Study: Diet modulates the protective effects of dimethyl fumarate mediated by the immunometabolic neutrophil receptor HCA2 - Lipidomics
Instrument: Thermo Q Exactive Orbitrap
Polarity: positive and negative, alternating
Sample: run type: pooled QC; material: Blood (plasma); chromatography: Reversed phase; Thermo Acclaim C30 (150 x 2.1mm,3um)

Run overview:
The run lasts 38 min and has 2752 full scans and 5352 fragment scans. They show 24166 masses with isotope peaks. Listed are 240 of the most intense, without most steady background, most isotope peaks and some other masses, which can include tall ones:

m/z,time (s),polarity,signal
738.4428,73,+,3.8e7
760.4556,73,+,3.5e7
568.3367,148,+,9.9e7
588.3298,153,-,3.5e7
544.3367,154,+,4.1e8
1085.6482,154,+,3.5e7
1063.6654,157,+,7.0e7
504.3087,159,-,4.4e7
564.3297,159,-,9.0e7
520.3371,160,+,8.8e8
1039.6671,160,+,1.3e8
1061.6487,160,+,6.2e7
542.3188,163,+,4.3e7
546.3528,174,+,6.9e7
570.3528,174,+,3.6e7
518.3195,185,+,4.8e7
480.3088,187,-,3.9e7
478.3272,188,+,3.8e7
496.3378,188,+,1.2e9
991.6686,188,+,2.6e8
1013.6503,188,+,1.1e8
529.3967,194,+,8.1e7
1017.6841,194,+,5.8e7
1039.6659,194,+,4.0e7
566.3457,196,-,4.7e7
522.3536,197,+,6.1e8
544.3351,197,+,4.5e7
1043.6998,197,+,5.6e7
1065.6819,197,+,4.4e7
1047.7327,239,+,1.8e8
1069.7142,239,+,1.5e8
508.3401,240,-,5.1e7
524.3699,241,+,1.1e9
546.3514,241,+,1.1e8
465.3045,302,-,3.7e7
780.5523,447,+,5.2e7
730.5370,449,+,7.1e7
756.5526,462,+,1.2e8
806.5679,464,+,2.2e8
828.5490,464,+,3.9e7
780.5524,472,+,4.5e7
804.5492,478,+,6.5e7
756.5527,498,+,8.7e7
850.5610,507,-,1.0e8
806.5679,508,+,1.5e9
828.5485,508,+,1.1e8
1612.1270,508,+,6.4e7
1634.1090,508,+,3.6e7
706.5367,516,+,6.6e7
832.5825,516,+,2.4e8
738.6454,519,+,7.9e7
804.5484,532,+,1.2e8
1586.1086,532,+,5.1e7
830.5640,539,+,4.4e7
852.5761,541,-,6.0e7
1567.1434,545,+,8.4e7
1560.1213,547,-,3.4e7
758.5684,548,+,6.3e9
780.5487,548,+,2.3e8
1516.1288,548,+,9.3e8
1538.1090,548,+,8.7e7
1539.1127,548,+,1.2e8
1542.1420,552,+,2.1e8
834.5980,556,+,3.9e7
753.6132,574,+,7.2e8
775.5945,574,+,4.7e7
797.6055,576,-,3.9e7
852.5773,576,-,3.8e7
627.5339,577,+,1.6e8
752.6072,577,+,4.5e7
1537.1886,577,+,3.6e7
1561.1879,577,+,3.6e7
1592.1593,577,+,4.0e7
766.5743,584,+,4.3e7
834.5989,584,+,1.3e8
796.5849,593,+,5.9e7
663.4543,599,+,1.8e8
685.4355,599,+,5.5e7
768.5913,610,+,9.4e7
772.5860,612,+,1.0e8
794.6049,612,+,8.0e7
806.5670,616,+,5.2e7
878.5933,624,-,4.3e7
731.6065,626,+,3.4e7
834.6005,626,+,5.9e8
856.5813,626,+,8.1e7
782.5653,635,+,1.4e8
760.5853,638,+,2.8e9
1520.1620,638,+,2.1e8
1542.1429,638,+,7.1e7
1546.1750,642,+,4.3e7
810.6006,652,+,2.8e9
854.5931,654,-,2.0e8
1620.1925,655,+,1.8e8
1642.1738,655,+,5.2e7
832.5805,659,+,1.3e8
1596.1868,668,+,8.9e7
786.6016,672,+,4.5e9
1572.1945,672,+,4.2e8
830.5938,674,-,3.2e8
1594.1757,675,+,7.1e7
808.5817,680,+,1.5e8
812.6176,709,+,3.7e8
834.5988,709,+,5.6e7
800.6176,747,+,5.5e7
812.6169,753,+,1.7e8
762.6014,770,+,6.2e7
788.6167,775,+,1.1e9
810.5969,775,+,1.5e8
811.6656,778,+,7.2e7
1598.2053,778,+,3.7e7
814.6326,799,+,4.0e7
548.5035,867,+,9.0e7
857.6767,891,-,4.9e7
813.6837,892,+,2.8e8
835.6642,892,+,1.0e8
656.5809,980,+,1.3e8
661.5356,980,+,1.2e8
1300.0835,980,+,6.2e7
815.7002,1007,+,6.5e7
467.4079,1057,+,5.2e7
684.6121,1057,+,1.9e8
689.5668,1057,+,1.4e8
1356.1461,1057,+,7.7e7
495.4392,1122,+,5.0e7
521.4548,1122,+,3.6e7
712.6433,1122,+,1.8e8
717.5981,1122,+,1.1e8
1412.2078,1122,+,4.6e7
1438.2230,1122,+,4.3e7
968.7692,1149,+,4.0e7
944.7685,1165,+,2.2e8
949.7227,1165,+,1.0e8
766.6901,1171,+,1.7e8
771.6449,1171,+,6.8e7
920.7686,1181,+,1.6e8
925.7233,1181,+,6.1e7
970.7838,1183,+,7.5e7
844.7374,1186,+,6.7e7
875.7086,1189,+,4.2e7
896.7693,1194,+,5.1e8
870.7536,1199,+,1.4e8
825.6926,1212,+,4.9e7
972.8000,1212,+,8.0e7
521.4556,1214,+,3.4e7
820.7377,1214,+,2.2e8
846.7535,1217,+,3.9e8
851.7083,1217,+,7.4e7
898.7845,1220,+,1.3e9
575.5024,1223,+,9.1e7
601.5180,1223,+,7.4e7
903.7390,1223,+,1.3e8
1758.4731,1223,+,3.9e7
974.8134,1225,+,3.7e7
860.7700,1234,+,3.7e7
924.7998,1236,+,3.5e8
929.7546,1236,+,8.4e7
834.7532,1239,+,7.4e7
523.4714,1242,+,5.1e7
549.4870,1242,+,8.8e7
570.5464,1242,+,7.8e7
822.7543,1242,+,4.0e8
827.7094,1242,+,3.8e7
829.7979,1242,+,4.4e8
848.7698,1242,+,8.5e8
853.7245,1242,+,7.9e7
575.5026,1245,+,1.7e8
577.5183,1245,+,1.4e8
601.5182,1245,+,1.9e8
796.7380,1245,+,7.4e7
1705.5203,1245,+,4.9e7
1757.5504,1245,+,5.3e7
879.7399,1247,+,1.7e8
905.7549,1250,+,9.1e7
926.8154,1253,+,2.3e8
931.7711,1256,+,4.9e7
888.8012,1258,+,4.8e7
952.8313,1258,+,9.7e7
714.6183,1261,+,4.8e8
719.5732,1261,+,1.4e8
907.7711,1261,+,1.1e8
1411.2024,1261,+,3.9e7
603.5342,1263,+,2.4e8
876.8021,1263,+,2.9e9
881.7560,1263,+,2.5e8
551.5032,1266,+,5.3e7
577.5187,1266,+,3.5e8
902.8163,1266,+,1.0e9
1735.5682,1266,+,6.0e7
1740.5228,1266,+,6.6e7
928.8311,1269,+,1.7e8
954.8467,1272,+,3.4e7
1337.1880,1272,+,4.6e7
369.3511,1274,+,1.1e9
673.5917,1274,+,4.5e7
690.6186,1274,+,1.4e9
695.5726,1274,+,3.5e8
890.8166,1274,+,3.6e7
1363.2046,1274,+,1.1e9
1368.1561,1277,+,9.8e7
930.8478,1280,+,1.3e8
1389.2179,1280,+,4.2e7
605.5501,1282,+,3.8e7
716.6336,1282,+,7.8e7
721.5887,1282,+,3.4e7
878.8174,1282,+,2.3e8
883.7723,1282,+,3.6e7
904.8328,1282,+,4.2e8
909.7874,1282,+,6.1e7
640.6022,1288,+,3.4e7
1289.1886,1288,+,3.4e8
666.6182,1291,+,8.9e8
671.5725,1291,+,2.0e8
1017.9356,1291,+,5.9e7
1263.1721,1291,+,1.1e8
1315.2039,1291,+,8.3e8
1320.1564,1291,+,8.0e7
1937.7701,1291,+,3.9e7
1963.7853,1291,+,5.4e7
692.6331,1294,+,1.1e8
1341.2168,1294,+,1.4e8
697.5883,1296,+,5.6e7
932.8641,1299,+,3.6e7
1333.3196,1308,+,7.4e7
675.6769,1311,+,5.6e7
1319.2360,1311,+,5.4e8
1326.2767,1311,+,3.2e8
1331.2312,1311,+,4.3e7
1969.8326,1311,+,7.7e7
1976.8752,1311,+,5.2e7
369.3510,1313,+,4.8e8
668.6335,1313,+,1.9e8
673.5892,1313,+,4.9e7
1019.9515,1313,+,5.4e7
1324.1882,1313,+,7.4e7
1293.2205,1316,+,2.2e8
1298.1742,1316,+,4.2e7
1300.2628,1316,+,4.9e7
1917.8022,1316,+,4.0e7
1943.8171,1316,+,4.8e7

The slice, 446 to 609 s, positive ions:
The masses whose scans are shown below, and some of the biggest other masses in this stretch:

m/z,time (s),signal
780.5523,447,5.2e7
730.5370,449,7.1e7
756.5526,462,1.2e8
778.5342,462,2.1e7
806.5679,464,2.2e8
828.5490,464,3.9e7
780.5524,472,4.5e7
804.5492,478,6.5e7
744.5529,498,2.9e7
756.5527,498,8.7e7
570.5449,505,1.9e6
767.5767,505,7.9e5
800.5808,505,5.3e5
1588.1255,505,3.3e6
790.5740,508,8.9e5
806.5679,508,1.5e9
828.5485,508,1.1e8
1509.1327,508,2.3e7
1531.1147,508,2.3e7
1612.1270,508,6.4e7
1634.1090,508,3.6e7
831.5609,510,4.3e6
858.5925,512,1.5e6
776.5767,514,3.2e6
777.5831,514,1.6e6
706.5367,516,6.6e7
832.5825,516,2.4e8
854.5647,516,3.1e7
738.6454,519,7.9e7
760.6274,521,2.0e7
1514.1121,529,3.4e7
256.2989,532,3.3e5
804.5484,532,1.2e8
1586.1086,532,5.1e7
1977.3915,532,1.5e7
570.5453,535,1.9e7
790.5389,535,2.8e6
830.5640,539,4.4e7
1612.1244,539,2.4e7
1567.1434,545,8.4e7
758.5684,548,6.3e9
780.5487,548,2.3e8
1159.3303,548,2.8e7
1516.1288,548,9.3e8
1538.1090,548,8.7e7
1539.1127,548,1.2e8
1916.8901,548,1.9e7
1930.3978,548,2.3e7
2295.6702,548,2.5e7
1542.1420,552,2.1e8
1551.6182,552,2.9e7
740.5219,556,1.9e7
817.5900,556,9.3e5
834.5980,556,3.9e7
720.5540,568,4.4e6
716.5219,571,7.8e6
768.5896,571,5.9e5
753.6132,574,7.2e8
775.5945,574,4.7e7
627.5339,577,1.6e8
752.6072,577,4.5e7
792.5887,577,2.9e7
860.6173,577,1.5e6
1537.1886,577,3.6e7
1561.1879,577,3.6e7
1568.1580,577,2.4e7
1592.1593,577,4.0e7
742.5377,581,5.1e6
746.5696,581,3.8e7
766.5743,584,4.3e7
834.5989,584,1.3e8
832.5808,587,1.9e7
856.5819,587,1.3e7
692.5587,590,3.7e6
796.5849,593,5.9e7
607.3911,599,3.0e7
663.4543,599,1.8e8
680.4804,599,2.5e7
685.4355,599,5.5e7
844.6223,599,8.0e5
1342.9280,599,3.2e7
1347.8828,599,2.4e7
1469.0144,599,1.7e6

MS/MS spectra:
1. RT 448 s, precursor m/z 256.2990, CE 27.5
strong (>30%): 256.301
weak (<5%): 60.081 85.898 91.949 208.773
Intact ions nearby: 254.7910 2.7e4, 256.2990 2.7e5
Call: The ion is C17H38N+.

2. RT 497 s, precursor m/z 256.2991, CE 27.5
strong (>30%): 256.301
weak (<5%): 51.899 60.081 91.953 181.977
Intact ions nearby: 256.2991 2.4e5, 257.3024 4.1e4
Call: The ion is C17H38N+.

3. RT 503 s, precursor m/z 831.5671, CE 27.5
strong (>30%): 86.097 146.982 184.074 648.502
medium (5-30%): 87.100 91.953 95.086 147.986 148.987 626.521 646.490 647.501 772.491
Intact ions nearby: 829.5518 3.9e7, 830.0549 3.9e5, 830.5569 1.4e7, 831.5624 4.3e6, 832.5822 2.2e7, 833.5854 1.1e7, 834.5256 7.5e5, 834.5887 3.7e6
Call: By mass alone: 95.086 C7H11+, 86.097 C5H12N+.

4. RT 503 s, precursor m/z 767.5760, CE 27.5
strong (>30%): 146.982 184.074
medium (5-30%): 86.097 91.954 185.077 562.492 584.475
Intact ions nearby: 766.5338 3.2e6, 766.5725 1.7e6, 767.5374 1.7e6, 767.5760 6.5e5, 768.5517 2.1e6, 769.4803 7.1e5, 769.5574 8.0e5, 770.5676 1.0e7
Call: The ion is C44H81NO7P+. Estimated probability 0.94. Class: Glycerophospholipids. What was isolated is the M+1 isotope of that ion. The spectrum may be mixed.

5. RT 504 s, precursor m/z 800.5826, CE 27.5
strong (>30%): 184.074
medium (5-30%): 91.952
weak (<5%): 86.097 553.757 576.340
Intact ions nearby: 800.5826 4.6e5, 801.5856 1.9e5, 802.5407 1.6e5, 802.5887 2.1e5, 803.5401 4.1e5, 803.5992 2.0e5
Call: Likely the lipid PC 36:3;O (C44H82NO9P, [M+H]+). Estimated probability 0.73.
Peak formulas, by exact mass: 86.097: C5H12N+; 184.074: C5H15NO4P+

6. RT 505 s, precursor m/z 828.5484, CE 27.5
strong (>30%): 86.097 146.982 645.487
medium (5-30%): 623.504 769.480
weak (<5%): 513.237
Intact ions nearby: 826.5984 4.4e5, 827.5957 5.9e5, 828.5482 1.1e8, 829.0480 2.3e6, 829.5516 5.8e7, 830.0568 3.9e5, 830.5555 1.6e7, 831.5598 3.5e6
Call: Ion C46H80NNaO8P+, likely [M+Na]+ of C46H80NO8P; structure open. Estimated probability 0.87. Class: Glycerophospholipids.
Peak formulas, by exact mass: 86.097: C5H12N+; 146.982: C2H5NaO4P+; 513.237: C27H39NaO6P+; 769.480: C43H71NaO8P+ loss of C3H9N

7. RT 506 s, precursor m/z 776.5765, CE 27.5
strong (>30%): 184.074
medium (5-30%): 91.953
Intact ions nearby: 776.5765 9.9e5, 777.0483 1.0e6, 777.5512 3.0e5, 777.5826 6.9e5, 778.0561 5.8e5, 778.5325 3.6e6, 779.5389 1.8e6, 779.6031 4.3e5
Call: Likely the lipid PC 34:1;O (C42H82NO9P, [M+H]+). Estimated probability 0.74. The spectrum may be mixed.
Peak formulas, by exact mass: 184.074: C5H15NO4P+

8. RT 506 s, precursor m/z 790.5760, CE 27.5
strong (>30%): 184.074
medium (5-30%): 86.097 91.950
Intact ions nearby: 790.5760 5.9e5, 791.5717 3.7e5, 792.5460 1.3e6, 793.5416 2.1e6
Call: A weak lead: PC O-38:7, C46H80NO7P, [M+H]+. Estimated probability 0.59.
Peak formulas, by exact mass: 86.097: C5H12N+; 184.074: C5H15NO4P+

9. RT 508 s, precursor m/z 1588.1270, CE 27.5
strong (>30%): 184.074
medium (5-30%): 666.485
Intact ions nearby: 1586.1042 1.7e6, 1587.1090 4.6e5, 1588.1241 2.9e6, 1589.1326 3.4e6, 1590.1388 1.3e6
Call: Best ion formula, uncertain: C90H161N2O16P2+.
Peak formulas, by exact mass: 184.074: C5H15NO4P+

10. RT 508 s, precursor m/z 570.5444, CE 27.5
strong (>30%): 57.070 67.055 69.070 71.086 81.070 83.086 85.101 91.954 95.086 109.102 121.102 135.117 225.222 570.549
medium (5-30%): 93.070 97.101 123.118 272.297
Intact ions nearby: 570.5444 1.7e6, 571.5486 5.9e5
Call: Formula candidates: C35H72NO4+ 0.84. Under C35H72NO4+: assigned product ions: 272.297 C17H38NO+, 225.222 C15H29O+, 135.117 C10H15+, 123.118 C9H15+, 121.102 C9H13+, 109.102 C8H13+, 97.101 C7H13+, 95.086 C7H11+, 93.070 C7H9+, 85.101 C6H13+, 83.086 C6H11+, 81.070 C6H9+, 71.086 C5H11+, 69.070 C5H9+, 67.055 C5H7+, 57.070 C4H9+.

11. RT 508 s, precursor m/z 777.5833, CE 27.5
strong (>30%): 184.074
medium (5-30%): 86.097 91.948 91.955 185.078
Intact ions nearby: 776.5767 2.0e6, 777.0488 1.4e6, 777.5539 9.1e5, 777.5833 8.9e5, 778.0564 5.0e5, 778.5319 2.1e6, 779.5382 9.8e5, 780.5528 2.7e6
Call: A weak lead: PC 34:1;O, C42H82NO9P, [M+H]+. What was isolated is the M+1 isotope of that ion. Estimated probability 0.65. The spectrum may be mixed.

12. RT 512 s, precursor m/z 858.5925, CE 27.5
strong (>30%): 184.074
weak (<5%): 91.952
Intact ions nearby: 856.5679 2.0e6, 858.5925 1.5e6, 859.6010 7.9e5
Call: Ion C50H85NO8P+, likely [M+H]+ of C50H84NO8P; structure open. This scan alone may not settle the call. Estimated probability 0.79.
Peak formulas, by exact mass: 184.074: C5H15NO4P+

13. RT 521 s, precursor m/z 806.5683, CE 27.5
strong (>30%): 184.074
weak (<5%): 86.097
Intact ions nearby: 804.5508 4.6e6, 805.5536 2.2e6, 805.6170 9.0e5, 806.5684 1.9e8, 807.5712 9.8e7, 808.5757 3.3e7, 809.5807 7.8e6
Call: This mass peaks at the same time as that of scan 6, and together they fit one molecule, C46H80NO8P, as [M+Na]+ there and [M+H]+ here. Lipid PC 38:6 (C46H80NO8P, [M+H]+); chains and positions are not fixed. Estimated probability 0.97.
Peak formulas, by exact mass: 86.097: C5H12N+; 184.074: C5H15NO4P+

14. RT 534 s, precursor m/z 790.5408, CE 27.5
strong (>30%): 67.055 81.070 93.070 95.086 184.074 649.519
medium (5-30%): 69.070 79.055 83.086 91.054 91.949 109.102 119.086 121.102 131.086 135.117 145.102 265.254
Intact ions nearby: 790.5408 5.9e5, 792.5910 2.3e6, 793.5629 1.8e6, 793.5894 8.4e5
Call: The ion is C45H77NO8P+. Estimated probability 1.00. Class: Glycerophospholipids.
Peak formulas, by exact mass: 67.055: C5H7+; 69.070: C5H9+; 79.055: C6H7+; 81.070: C6H9+; 83.086: C6H11+; 91.054: C7H7+; 93.070: C7H9+; 95.086: C7H11+; 109.102: C8H13+; 119.086: C9H11+; 121.102: C9H13+; 131.086: C10H11+; 135.117: C10H15+; 145.102: C11H13+; 184.074: C5H15NO4P+; 265.254: C18H33O+

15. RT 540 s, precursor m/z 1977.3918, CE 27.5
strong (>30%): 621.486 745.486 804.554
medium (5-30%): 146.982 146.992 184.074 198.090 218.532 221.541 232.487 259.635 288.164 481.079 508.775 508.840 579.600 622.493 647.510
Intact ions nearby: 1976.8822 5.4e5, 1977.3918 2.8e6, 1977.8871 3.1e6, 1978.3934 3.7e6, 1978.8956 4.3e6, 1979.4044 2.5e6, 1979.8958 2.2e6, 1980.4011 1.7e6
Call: Likely multiply charged ion. This ion alone may not settle the call. Estimated probability 0.90. The spectrum may be mixed.

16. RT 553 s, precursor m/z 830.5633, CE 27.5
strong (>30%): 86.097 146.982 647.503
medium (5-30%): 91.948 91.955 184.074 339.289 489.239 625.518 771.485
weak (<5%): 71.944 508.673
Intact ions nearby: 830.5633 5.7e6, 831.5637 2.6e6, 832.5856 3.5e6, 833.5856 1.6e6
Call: Ion C46H82NNaO8P+, likely [M+Na]+ of C46H82NO8P; structure open. Estimated probability 0.74. Class: Glycerophospholipids.
Peak formulas, by exact mass: 86.097: C5H12N+; 146.982: C2H5NaO4P+; 489.239: C25H39NaO6P+

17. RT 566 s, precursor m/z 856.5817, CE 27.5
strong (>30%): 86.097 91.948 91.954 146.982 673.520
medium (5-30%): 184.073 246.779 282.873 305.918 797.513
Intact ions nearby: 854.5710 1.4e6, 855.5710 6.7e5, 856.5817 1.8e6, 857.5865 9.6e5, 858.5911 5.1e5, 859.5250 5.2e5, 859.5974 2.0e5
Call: Lipid PC 40:6 (C48H84NO8P, [M+Na]+); chains and positions are not fixed. This ion alone may not settle the call. Estimated probability 0.91.
Peak formulas, by exact mass: 86.097: C5H12N+; 146.982: C2H5NaO4P+; 797.513: C45H75NaO8P+ loss of C3H9N

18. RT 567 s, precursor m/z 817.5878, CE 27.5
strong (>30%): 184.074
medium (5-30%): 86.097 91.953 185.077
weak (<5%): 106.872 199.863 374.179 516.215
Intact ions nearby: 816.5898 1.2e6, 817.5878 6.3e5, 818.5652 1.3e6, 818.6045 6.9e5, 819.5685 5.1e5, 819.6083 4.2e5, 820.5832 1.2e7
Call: Likely the lipid PC O-40:8 (C48H82NO7P, [M+H]+). What was isolated is the M+1 isotope of that ion. Estimated probability 0.81.

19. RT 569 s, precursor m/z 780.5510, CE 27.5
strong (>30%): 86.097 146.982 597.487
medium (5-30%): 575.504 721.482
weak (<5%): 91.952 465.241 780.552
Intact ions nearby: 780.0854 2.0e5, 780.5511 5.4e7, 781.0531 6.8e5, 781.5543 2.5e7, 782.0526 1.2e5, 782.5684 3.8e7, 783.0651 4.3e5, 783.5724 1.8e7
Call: The ion is C42H80NNaO8P+. Estimated probability 0.99.
Peak formulas, by exact mass: 86.097: C5H12N+; 146.982: C2H5NaO4P+; 465.241: C23H39NaO6P+; 721.482: C39H71NaO8P+ loss of C3H9N; 780.552: C42H80NNaO8P+ (precursor)

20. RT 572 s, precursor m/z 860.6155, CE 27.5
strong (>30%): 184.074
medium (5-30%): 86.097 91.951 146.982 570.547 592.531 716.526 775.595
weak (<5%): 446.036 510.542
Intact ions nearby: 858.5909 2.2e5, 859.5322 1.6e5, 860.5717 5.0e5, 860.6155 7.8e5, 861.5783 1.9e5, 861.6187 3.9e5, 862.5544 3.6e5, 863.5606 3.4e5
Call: Ion C50H87NO8P+, likely [M+H-H2O]+ of C50H88NO9P; structure open. Estimated probability 0.96. Class: Glycerophospholipids.
Peak formulas, by exact mass: 86.097: C5H12N+; 184.074: C5H15NO4P+; 570.547: C35H72NO4+; 592.531: C37H70NO4+; 716.526: C39H75NO8P+

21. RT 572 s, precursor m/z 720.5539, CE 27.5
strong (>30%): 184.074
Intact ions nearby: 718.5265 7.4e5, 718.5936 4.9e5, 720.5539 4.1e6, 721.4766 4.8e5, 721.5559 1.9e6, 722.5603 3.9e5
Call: The ion is C39H79NO8P+. Estimated probability 0.99.
Peak formulas, by exact mass: 184.074: C5H15NO4P+

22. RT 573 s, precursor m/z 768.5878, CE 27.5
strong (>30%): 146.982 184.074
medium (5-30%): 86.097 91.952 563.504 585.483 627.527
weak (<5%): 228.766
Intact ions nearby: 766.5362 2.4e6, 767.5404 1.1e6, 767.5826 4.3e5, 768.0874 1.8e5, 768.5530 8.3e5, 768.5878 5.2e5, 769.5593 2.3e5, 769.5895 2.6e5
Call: Best ion formula, uncertain: C44H83NO7P+. This scan alone may not settle the call. Estimated probability 0.87. The spectrum may be mixed.
Peak formulas, by exact mass: 86.097: C5H12N+; 184.074: C5H15NO4P+; 563.504: C36H67O4+

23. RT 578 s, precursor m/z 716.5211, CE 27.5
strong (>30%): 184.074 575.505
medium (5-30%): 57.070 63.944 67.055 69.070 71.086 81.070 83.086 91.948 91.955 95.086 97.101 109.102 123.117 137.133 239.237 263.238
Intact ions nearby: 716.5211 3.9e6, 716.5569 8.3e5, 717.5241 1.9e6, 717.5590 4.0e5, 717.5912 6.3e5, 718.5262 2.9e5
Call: The ion is C39H75NO8P+. Estimated probability 1.00.
Peak formulas, by exact mass: 57.070: C4H9+; 67.055: C5H7+; 69.070: C5H9+; 71.086: C5H11+; 81.070: C6H9+; 83.086: C6H11+; 95.086: C7H11+; 97.101: C7H13+; 109.102: C8H13+; 123.117: C9H15+; 137.133: C10H17+; 184.074: C5H15NO4P+; 239.237: C16H31O+; 263.238: C18H31O+; 575.505: C37H67O4+

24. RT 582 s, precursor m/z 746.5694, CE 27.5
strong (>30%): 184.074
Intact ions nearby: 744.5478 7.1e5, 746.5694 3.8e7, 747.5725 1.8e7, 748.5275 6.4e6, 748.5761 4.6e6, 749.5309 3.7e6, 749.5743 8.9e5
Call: Ion C41H81NO8P+, likely [M+H]+ of C41H80NO8P; structure open. Estimated probability 0.92. Class: Glycerophospholipids.
Peak formulas, by exact mass: 184.074: C5H15NO4P+

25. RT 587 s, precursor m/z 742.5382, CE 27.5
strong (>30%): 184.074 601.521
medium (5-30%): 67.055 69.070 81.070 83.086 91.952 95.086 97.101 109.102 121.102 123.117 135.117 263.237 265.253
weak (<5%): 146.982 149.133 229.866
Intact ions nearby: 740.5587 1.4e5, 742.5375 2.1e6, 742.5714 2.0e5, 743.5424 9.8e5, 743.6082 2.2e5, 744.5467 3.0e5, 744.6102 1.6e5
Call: The ion is C41H77NO8P+. Estimated probability 1.00.
Peak formulas, by exact mass: 67.055: C5H7+; 69.070: C5H9+; 81.070: C6H9+; 83.086: C6H11+; 95.086: C7H11+; 97.101: C7H13+; 109.102: C8H13+; 121.102: C9H13+; 123.117: C9H15+; 135.117: C10H15+; 149.133: C11H17+; 184.074: C5H15NO4P+; 263.237: C18H31O+; 265.253: C18H33O+; 601.521: C39H69O4+

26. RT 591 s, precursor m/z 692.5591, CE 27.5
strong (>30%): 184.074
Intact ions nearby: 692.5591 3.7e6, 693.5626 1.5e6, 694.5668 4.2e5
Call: Lipid PC O-30:0 (C38H78NO7P, [M+H]+); chains and positions are not fixed. Estimated probability 1.00.
Peak formulas, by exact mass: 184.074: C5H15NO4P+

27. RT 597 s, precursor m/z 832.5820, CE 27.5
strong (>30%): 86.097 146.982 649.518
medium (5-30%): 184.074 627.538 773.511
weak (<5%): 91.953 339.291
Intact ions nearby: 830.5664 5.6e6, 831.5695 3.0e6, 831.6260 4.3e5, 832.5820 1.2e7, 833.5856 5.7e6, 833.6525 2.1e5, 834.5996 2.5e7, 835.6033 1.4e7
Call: The ion is C46H84NNaO8P+. Estimated probability 0.97.
Peak formulas, by exact mass: 86.097: C5H12N+; 146.982: C2H5NaO4P+; 339.291: C21H39O3+; 773.511: C43H75NaO8P+ loss of C3H9N

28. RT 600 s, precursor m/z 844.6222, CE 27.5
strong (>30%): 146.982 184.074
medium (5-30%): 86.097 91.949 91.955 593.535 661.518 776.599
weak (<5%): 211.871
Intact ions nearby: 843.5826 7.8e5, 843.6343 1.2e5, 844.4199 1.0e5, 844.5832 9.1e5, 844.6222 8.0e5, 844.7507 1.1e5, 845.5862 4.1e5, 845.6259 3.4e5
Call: A weak lead: PC O-42:8, C50H86NO7P, [M+H]+. This scan alone may not settle the call. Estimated probability 0.69. The spectrum may be mixed.
Peak formulas, by exact mass: 86.097: C5H12N+; 184.074: C5H15NO4P+; 593.535: C41H69O2+; 776.599: C46H83NO6P+ loss of C4H4O

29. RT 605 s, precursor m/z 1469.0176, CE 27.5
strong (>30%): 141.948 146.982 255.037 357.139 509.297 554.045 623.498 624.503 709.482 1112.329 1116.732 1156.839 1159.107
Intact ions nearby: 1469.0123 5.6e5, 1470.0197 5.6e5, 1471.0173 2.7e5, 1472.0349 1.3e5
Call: Best ion formula, uncertain: C81H148NO17P2+. Some main peaks are unassigned, so the spectrum may be mixed.

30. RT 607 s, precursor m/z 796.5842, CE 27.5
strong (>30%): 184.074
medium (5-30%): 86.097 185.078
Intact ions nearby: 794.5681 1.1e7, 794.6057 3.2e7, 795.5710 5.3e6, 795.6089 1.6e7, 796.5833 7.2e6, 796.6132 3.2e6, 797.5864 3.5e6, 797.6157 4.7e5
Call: Ion C45H83NO8P+, likely [M+H]+ of C45H82NO8P; structure open. Estimated probability 0.97. Class: Glycerophospholipids.
Peak formulas, by exact mass: 86.097: C5H12N+; 184.074: C5H15NO4P+

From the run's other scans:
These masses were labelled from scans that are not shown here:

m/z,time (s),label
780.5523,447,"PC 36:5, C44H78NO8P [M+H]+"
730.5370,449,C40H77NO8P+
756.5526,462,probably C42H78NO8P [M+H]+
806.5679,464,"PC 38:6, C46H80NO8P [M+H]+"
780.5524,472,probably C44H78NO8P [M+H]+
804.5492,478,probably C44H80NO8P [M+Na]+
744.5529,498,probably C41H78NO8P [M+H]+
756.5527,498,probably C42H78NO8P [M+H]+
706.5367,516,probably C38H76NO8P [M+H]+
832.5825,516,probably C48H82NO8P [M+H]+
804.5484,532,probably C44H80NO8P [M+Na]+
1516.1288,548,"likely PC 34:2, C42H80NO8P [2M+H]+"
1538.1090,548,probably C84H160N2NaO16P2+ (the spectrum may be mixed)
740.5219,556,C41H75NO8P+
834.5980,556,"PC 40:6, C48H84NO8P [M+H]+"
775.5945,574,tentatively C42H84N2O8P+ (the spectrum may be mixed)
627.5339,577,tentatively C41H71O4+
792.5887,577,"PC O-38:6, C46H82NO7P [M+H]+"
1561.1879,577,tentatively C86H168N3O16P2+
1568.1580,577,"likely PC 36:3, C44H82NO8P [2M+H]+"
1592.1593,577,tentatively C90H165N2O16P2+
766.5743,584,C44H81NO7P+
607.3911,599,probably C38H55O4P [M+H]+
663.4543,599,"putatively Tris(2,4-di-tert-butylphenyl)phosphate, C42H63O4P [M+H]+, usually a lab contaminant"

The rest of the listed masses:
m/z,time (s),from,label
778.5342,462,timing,probably [M+Na]+ of the molecule that gives 756.5526 (C42H78NO8P)
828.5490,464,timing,probably [M+Na]+ of the molecule that gives 806.5679 (PC 38:6)
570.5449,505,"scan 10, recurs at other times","not assigned (perhaps background, or a peak's tail)"
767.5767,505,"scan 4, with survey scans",probably an isotope peak of 766.5718
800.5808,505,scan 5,"likely PC 36:3;O, C44H82NO9P [M+H]+"
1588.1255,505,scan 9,tentatively C90H161N2O16P2+
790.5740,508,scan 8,"tentatively PC O-38:7, C46H80NO7P [M+H]+"
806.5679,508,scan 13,"PC 38:6, C46H80NO8P [M+H]+"
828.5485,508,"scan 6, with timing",probably [M+Na]+ of the molecule that gives 806.5679 (PC 38:6)
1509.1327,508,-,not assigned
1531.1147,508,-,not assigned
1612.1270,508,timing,probably [2M+H]+ of the molecule that gives 806.5679 (PC 38:6)
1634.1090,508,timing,probably [2M+Na]+ of the molecule that gives 806.5679 (PC 38:6)
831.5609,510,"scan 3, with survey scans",probably an isotope peak of 828.5485
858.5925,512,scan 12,probably C50H84NO8P [M+H]+
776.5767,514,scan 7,"likely PC 34:1;O, C42H82NO9P [M+H]+ (the spectrum may be mixed)"
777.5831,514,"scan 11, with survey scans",probably an isotope peak of 776.5767
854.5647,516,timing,probably [M+Na]+ of the molecule that gives 832.5825 (C48H82NO8P)
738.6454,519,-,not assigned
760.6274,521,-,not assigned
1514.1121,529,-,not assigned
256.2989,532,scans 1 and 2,probably C17H38N+
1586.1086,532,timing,probably [2M+Na]+ of the molecule that gives 804.5484 (C44H80NO8P)
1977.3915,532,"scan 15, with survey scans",probably an isotope peak of 1976.8884
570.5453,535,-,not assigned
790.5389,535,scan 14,C45H77NO8P+
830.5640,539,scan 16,probably C46H82NO8P [M+Na]+
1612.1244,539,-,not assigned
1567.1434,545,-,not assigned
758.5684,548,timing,probably [M+H]+ of the molecule that gives 1516.1288 (likely PC 34:2)
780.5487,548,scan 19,C42H80NNaO8P+
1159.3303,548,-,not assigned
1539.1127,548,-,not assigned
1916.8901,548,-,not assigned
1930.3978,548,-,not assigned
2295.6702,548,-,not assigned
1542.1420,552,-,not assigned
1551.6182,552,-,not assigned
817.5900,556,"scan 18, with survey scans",probably an isotope peak of 816.5900
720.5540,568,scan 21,C39H79NO8P+
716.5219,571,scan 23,C39H75NO8P+
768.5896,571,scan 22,tentatively C44H83NO7P+ (the spectrum may be mixed)
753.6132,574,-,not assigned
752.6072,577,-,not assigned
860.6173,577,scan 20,probably C50H88NO9P [M+H-H2O]+
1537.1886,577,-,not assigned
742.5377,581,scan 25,C41H77NO8P+
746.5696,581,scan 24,probably C41H80NO8P [M+H]+
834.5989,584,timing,probably [M+H]+ of the molecule that gives 856.5819 (likely PC 40:6)
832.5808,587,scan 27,C46H84NNaO8P+
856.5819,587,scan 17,"likely PC 40:6, C48H84NO8P [M+Na]+"
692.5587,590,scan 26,"PC O-30:0, C38H78NO7P [M+H]+"
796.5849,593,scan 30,probably C45H82NO8P [M+H]+
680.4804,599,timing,"probably [M+NH4]+ of the molecule that gives 663.4543 (putatively Tris(2,4-di-tert-butylphenyl)phosphate), usually a lab contaminant"
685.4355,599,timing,"probably [M+Na]+ of the molecule that gives 663.4543 (putatively Tris(2,4-di-tert-butylphenyl)phosphate), usually a lab contaminant"
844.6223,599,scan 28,"tentatively PC O-42:8, C50H86NO7P [M+H]+ (the spectrum may be mixed)"
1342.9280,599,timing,"probably [2M+NH4]+ of the molecule that gives 663.4543 (putatively Tris(2,4-di-tert-butylphenyl)phosphate), usually a lab contaminant"
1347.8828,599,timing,"probably [2M+Na]+ of the molecule that gives 663.4543 (putatively Tris(2,4-di-tert-butylphenyl)phosphate), usually a lab contaminant"
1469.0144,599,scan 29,tentatively C81H148NO17P2+ (the spectrum may be mixed)

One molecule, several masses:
- At 462 s, 2 masses probably come from one molecule, C42H78NO8P: 756.5526 [M+H]+ and 778.5342 [M+Na]+.
- At 464 s, 2 masses probably come from one molecule, PC 38:6 (C46H80NO8P): 806.5679 [M+H]+ and 828.5490 [M+Na]+.
- At 508 s, 4 masses probably come from one molecule, PC 38:6 (C46H80NO8P): 806.5679 [M+H]+, 828.5485 [M+Na]+, 1612.1270 [2M+H]+ and 1634.1090 [2M+Na]+.
- At 516 s, 2 masses probably come from one molecule, C48H82NO8P: 832.5825 [M+H]+ and 854.5647 [M+Na]+.
- At 532 s, 2 masses probably come from one molecule, C44H80NO8P: 804.5484 [M+Na]+ and 1586.1086 [2M+Na]+.
- At 548 s, 2 masses probably come from one molecule, likely PC 34:2 (C42H80NO8P): 1516.1288 [2M+H]+ and 758.5684 [M+H]+.
- At 587 s, 2 masses probably come from one molecule, likely PC 40:6 (C48H84NO8P): 856.5819 [M+Na]+ and 834.5989 [M+H]+.
- At 599 s, 5 masses probably come from one molecule, putatively Tris(2,4-di-tert-butylphenyl)phosphate (C42H63O4P), usually a lab contaminant: 663.4543 [M+H]+, 685.4355 [M+Na]+, 680.4804 [M+NH4]+, 1347.8828 [2M+Na]+ and 1342.9280 [2M+NH4]+.